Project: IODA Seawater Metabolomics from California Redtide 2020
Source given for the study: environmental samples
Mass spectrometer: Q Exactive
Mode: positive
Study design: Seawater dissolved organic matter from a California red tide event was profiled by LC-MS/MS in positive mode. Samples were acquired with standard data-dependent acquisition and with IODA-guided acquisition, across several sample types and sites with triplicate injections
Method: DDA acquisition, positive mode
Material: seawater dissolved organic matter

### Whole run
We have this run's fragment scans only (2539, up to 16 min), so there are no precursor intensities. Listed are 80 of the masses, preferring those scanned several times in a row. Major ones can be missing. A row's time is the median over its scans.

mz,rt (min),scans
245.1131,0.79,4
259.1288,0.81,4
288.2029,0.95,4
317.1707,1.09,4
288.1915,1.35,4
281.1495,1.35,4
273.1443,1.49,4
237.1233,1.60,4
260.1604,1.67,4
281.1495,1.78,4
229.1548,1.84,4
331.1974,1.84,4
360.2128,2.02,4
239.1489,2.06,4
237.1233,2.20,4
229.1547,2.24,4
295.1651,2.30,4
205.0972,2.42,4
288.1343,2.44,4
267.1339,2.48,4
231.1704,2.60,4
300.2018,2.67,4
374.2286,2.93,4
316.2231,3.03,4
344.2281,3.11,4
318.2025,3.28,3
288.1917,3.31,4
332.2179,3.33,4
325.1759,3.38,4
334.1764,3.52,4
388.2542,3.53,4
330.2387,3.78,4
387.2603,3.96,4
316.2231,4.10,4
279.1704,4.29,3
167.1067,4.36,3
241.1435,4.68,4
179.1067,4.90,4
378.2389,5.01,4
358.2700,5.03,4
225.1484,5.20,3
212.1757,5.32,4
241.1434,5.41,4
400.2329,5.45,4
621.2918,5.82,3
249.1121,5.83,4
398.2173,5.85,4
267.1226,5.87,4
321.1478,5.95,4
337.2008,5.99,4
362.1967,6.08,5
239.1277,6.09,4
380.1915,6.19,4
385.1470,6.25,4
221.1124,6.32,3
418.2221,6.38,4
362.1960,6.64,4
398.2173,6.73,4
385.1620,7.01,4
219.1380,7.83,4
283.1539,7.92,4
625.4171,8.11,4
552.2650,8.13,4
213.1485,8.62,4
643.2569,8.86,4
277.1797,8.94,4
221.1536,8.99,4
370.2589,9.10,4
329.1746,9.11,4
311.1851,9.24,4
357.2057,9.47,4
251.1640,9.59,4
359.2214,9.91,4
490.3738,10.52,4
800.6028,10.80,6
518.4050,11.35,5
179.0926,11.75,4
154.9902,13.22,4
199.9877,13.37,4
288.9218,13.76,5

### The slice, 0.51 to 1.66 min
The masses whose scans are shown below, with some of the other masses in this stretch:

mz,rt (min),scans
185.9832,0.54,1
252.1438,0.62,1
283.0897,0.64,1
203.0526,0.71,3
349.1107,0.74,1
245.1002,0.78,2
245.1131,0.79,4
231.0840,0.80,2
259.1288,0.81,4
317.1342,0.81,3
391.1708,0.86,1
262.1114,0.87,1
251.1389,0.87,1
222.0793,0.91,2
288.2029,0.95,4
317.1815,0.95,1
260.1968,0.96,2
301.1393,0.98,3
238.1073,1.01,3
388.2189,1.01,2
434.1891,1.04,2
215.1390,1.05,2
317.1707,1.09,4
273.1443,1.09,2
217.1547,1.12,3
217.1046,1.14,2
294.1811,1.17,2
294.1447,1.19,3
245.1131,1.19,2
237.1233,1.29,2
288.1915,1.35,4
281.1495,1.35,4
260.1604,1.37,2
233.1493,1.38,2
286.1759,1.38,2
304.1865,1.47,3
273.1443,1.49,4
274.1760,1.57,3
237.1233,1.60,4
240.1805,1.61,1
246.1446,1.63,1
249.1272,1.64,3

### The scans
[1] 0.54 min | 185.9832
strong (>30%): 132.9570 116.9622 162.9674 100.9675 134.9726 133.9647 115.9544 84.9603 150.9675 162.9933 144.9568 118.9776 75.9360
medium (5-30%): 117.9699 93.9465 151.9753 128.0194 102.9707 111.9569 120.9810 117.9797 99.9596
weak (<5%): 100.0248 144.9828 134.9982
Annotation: Reads as inorganic or metal-containing ion.

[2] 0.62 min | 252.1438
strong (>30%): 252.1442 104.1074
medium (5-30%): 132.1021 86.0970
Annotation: Tentative composition C10H22NO6+.
Peaks:
252.1442 C10H22NO6+ (precursor)
132.1021 C6H14NO2+ (loss of C4H8O4)
104.1074 C5H14NO+ (loss of C5H8O5)
86.0970 C5H12N+ (loss of C5H10O6)

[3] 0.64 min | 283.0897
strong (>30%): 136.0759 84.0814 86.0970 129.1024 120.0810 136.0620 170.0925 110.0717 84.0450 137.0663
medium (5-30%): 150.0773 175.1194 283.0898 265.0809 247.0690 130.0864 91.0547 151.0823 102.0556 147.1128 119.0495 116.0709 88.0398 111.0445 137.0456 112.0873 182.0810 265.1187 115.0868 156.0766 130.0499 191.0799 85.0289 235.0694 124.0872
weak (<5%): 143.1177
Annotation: Ion C10H16N2NaO6+, likely [M+Na]+ of C10H16N2O6; structure open. Class: Carboxylic acids and derivatives. This ion alone may not settle the call.
Peaks:
283.0898 C10H16N2NaO6+ (precursor)
235.0694 C9H12N2NaO4+ (loss of CH4O2)
191.0799 C8H12N2NaO2+ (loss of C2H4O4)
182.0810 C9H12NO3+ (loss of CH4NNaO3)
147.1128 C6H15N2O2+ (loss of C4HNaO4)
143.1177 C7H15N2O+ (loss of C3HNaO5)
137.0456 C4H9O5+ (loss of C6H7N2NaO)
136.0759 C8H10NO+ (loss of C2H6NNaO5)
130.0864 C6H12NO2+ (loss of C4H4NNaO4)
130.0499 C5H8NO3+ (loss of C5H8NNaO3)
129.1024 C6H13N2O+ (loss of C4H3NaO5)
120.0810 C8H10N+ (loss of C2H6NNaO6)
119.0495 C8H7O+
116.0709 C5H10NO2+ (loss of C5H6NNaO4)
115.0868 C5H11N2O+ (loss of C5H5NaO5)
111.0445 C6H7O2+ (loss of C4H9N2NaO4)
102.0556 C4H8NO2+ (loss of C6H8NNaO4)
91.0547 C7H7+ (loss of C3H9N2NaO6)
88.0398 C3H6NO2+ (loss of C7H10NNaO4)
86.0970 C5H12N+ (loss of C5H4NNaO6)
85.0289 C4H5O2+ (loss of C6H11N2NaO4)
84.0814 C5H10N+ (loss of C5H6NNaO6)
84.0450 C4H6NO+ (loss of C6H10NNaO5)

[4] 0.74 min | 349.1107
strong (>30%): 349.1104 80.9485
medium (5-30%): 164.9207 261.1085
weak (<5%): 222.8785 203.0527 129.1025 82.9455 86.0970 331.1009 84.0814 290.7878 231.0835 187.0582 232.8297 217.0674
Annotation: By mass alone: 129.1025 C6H13N2O+, 86.0970 C5H12N+, 84.0814 C5H10N+. No confident formula. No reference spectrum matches.

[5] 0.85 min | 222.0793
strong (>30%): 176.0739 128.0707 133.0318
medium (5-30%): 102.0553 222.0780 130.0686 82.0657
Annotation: Ion C8H16NO4S+, likely [M+H]+ of C8H15NO4S; structure open. Class: Carboxylic acids and derivatives.
Candidates for C8H15NO4S [M+H]+, with the chance of each:
2-(1-carboxyethylamino)-4-methylsulfanylbutanoic acid, CSCCC(NC(C)C(=O)O)C(=O)O: 49%
none of these: 51%
Peaks:
222.0780 C8H16NO4S+ (precursor)
176.0739 C7H14NO2S+ (loss of CH2O2)
133.0318 C5H9O2S+ (loss of C3H7NO2)
130.0686 C6H12NS+ (loss of C2H4O4)
128.0707 C6H10NO2+ (loss of C2H6O2S)
102.0553 C4H8NO2+ (loss of C4H8O2S)
82.0657 C5H8N+ (loss of C3H8O4S)

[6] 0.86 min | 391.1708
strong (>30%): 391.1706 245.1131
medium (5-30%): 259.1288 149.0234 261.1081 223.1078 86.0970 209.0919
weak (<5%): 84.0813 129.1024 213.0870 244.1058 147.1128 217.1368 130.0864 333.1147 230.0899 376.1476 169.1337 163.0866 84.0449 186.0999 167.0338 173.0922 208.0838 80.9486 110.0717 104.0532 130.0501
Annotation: Ion C16H27N2O9+, likely [M+H]+ of C16H26N2O9; structure open.
Peaks:
391.1706 C16H27N2O9+ (precursor)
261.1081 C10H17N2O6+ (loss of C6H10O3)
259.1288 C11H19N2O5+ (loss of C5H8O4)
245.1131 C10H17N2O5+ (loss of C6H10O4)
244.1058 C10H16N2O5+•
223.1078 C11H15N2O3+ (loss of C5H12O6)
213.0870 C9H13N2O4+ (loss of C7H14O5)
209.0919 C10H13N2O3+ (loss of C6H14O6)
173.0922 C7H13N2O3+
169.1337 C9H17N2O+
167.0338 C8H7O4+
163.0866 C9H11N2O+
149.0234 C8H5O3+
147.1128 C6H15N2O2+
130.0864 C6H12NO2+
130.0501 C5H8NO3+
129.1024 C6H13N2O+
86.0970 C5H12N+
84.0813 C5H10N+
84.0449 C4H6NO+

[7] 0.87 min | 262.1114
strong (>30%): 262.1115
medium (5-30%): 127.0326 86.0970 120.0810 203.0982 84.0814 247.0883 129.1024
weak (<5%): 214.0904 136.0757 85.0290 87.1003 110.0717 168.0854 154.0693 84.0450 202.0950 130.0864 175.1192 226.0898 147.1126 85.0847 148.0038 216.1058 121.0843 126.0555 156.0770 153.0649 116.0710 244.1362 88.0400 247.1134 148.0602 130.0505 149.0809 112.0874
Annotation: Ion C10H17N2O6+, likely [M+H]+ of C10H16N2O6; structure open. Class: Carboxylic acids and derivatives. The selected precursor is its M+1 isotope peak.

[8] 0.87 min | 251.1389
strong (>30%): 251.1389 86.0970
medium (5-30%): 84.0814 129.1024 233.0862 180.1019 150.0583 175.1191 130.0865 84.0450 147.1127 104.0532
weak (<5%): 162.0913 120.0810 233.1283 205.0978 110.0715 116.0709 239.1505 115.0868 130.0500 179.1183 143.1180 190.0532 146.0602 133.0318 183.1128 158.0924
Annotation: Ion C13H19N2O3+, likely [M+H]+ of C13H18N2O3; structure open. Class: Carboxylic acids and derivatives.
Peaks:
251.1389 C13H19N2O3+ (precursor)
233.1283 C13H17N2O2+ (loss of H2O)
205.0978 C11H13N2O2+ (loss of C2H6O)
183.1128 C9H15N2O2+ (loss of C4H4O)
180.1019 C10H14NO2+ (loss of C3H5NO)
179.1183 C10H15N2O+ (loss of C3H4O2)
162.0913 C10H12NO+ (loss of C3H7NO2)
147.1127 C6H15N2O2+ (loss of C7H4O)
146.0602 C9H8NO+ (loss of C4H11NO2)
143.1180 C7H15N2O+ (loss of C6H4O2)
130.0865 C6H12NO2+ (loss of C7H7NO)
130.0500 C5H8NO3+ (loss of C8H11N)
129.1024 C6H13N2O+ (loss of C7H6O2)
120.0810 C8H10N+ (loss of C5H9NO3)
116.0709 C5H10NO2+ (loss of C8H9NO)
115.0868 C5H11N2O+ (loss of C8H8O2)
86.0970 C5H12N+ (loss of C8H7NO3)
84.0814 C5H10N+ (loss of C8H9NO3)
84.0450 C4H6NO+ (loss of C9H13NO2)

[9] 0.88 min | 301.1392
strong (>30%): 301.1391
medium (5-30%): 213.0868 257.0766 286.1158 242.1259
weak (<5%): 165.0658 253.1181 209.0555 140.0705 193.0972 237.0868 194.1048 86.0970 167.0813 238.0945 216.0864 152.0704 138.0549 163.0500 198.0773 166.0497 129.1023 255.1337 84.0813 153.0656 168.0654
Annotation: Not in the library, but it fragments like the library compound (CCC=NC1=C(OC)C(=NCC(=O)O)CC(O)(CO)C1) offset by +15.9949 = +O. That gives C13H20N2O6 ([M+H]+). Treat the relationship as a lead only.
Peaks:
301.1391 C13H21N2O6+ (precursor)
286.1158 C12H18N2O6+•
257.0766 C10H13N2O6+ (loss of C3H8)
255.1337 C12H19N2O4+ (loss of CH2O2)
242.1259 C11H18N2O4+•
213.0868 C9H13N2O4+ (loss of C4H8O2)
193.0972 C10H13N2O2+ (loss of C3H8O4)
138.0549 C7H8NO2+ (loss of C6H13NO4)

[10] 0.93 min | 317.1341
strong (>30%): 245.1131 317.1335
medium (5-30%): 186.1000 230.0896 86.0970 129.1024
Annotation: Ion C13H21N2O7+, likely [M+H]+ of C13H20N2O7; structure open. Class: Carboxylic acids and derivatives.
Peaks:
317.1335 C13H21N2O7+ (precursor)
245.1131 C10H17N2O5+ (loss of C3H4O2)
129.1024 C6H13N2O+ (loss of C7H8O6)
86.0970 C5H12N+

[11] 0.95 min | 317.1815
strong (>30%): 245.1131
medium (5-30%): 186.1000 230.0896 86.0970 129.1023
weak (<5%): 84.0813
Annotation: Ion C13H25N4O5+, likely [M+H]+ of C13H24N4O5; structure open.
Peaks:
245.1131 C10H17N2O5+ (loss of C3H8N2)
129.1023 C6H13N2O+ (loss of C7H12N2O4)
86.0970 C5H12N+
84.0813 C5H10N+

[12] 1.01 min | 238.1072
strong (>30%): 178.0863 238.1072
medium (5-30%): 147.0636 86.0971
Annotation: Ion C12H16NO4+, likely [M+H]+ of C12H15NO4; structure open.
Peaks:
238.1072 C12H16NO4+ (precursor)
178.0863 C10H12NO2+ (loss of C2H4O2)
86.0971 C5H12N+ (loss of C7H4O4)

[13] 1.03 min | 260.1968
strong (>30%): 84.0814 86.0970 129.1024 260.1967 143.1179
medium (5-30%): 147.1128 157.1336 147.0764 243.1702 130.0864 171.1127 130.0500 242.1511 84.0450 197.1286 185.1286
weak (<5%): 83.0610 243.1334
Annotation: Ion C12H26N3O3+, likely [M+H]+ of C12H25N3O3; structure open. Class: Carboxylic acids and derivatives.
Candidates for C12H25N3O3 [M+H]+, with the chance of each:
leucyllysine, CC(C)CC(N)C(=O)NC(CCCCN)C(=O)O: 13%
isoleucyl-lysine, CCC(C)C(N)C(=O)NC(CCCCN)C(=O)O: 4%
none of these: 83%
Peaks:
260.1967 C12H26N3O3+ (precursor)
243.1702 C12H23N2O3+ (loss of NH3)
197.1286 C10H17N2O2+
185.1286 C9H17N2O2+ (loss of C3H9NO)
171.1127 C8H15N2O2+ (loss of C4H11NO)
157.1336 C8H17N2O+ (loss of C4H9NO2)
147.1128 C6H15N2O2+ (loss of C6H11NO)
147.0764 C5H11N2O3+ (loss of C7H15N)
143.1179 C7H15N2O+ (loss of C5H11NO2)
130.0864 C6H12NO2+ (loss of C6H14N2O)
130.0500 C5H8NO3+ (loss of C7H18N2)
129.1024 C6H13N2O+ (loss of C6H13NO2)
86.0970 C5H12N+ (loss of C7H14N2O3)
84.0814 C5H10N+ (loss of C7H16N2O3)
84.0450 C4H6NO+ (loss of C8H20N2O2)
83.0610 C4H7N2+ (loss of C8H19NO3)

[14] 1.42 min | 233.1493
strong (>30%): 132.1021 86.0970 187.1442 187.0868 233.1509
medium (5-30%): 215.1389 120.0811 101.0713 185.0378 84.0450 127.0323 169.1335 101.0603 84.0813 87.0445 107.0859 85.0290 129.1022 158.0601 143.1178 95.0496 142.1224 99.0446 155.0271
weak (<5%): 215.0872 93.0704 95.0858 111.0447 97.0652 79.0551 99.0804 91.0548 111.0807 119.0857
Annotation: Ion C10H21N2O4+, likely [M+H]+ of C10H20N2O4; structure open. Class: Carboxylic acids and derivatives.
Candidates for C10H20N2O4 [M+H]+, with the chance of each:
Threonylleucine, CC(C)CC(NC(=O)C(N)C(C)O)C(=O)O: 6%
Thr-Ile, CCC(C)C(NC(=O)C(N)C(C)O)C(=O)O: 4%
none of these: 90%
Peaks:
233.1509 C10H21N2O4+ (precursor)
215.1389 C10H19N2O3+ (loss of H2O)
187.1442 C9H19N2O2+ (loss of CH2O2)
169.1335 C9H17N2O+ (loss of CH2O2 + H2O)
143.1178 C7H15N2O+ (loss of C3H6O3)
142.1224 C8H16NO+ (loss of C2H5NO3)
132.1021 C6H14NO2+ (loss of C4H7NO2)
129.1022 C6H13N2O+ (loss of C4H8O3)
120.0811 C8H10N+
119.0857 C9H11+
111.0807 C7H11O+ (loss of C3H10N2O3)
111.0447 C6H7O2+
107.0859 C8H11+
101.0713 C4H9N2O+ (loss of C6H12O3)
101.0603 C5H9O2+ (loss of C5H12N2O2)
99.0804 C6H11O+ (loss of C4H10N2O3)
99.0446 C5H7O2+ (loss of C5H14N2O2)
97.0652 C6H9O+ (loss of C4H12N2O3)
95.0858 C7H11+ (loss of C3H10N2O4)
95.0496 C6H7O+
93.0704 C7H9+
91.0548 C7H7+
87.0445 C4H7O2+ (loss of C6H14N2O2)
86.0970 C5H12N+ (loss of C5H9NO4)
85.0290 C4H5O2+ (loss of C6H16N2O2)
84.0813 C5H10N+ (loss of C5H11NO4)
84.0450 C4H6NO+ (loss of C6H15NO3)
79.0551 C6H7+

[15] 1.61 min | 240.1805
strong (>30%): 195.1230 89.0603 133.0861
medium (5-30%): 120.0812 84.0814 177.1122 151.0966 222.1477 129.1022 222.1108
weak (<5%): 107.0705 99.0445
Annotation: Ion C10H26NO5+, likely [M+NH4]+ of C10H22O5; structure open. Class: Organooxygen compounds.
Candidates for C10H22O5 [M+NH4]+, with the chance of each:
3,6,9,12-Tetraoxatetradecan-1-ol, CCOCCOCCOCCOCCO: 43%
none of these: 57%
Peaks:
195.1230 C8H19O5+ (loss of C2H7N)
177.1122 C8H17O4+
151.0966 C6H15O4+ (loss of C4H11NO)
107.0705 C4H11O3+ (loss of C6H15NO2)
99.0445 C5H7O2+
89.0603 C4H9O2+

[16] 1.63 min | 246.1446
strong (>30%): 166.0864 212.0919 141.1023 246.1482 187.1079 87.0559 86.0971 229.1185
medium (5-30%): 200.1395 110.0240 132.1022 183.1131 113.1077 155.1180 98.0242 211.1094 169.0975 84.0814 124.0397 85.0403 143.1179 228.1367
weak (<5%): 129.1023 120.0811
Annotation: Level 3: C10H19N3O4 | [M+H]+ | Asparaginyl-Isoleucine or isomer | CCC(C)C(NC(=O)C(N)CC(N)=O)C(=O)O. Class: Carboxylic acids and derivatives.
Peaks:
229.1185 C10H17N2O4+ (loss of NH3)
200.1395 C9H18N3O2+ (loss of CH2O2)
187.1079 C8H15N2O3+ (loss of C2H5NO)
183.1131 C9H15N2O2+ (loss of CH5NO2)
169.0975 C8H13N2O2+ (loss of C2H7NO2)
166.0864 C9H12NO2+
155.1180 C8H15N2O+ (loss of C2H5NO3)
143.1179 C7H15N2O+ (loss of C3H5NO3)
141.1023 C7H13N2O+ (loss of C3H7NO3)
132.1022 C6H14NO2+ (loss of C4H6N2O2)
113.1077 C6H13N2+ (loss of C4H7NO4)
110.0240 C5H4NO2+
87.0559 C3H7N2O+ (loss of C7H13NO3)
86.0971 C5H12N+ (loss of C5H8N2O4)

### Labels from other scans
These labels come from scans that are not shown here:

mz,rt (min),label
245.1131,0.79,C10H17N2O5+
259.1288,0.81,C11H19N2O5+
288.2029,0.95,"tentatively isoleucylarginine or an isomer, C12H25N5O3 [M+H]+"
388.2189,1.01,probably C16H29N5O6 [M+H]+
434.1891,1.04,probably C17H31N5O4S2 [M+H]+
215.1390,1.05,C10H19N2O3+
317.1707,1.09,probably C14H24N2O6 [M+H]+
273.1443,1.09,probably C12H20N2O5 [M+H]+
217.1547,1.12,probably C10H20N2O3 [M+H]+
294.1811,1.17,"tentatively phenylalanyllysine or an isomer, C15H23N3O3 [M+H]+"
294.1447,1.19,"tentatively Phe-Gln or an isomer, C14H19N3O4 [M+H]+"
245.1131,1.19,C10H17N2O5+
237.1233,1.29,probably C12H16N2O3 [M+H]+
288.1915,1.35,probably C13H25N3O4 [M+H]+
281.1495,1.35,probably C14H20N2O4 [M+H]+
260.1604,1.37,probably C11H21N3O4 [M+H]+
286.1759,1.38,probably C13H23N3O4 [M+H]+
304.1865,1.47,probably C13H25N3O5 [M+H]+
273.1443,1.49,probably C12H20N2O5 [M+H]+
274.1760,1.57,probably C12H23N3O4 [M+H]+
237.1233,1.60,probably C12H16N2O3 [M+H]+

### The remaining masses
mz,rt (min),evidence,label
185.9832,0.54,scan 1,probably an inorganic or metal-containing ion
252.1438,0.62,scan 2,tentatively C10H22NO6+
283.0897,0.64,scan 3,probably C10H16N2O6 [M+Na]+
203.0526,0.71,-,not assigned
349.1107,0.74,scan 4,not assigned
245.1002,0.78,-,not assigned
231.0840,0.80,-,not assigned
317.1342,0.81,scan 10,probably C13H20N2O7 [M+H]+
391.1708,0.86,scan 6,probably C16H26N2O9 [M+H]+
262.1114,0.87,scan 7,perhaps an isotope peak of C10H17N2O6+
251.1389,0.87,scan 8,probably C13H18N2O3 [M+H]+
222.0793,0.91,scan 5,probably C8H15NO4S [M+H]+
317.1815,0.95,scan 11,probably C13H24N4O5 [M+H]+
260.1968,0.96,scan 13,probably C12H25N3O3 [M+H]+
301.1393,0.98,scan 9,probably C13H20N2O6 [M+H]+
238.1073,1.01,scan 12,probably C12H15NO4 [M+H]+
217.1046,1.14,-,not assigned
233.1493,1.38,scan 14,probably C10H20N2O4 [M+H]+
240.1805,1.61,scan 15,probably C10H22O5 [M+NH4]+
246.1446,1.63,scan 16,"tentatively Asparaginyl-Isoleucine or an isomer, C10H19N3O4 [M+H]+"
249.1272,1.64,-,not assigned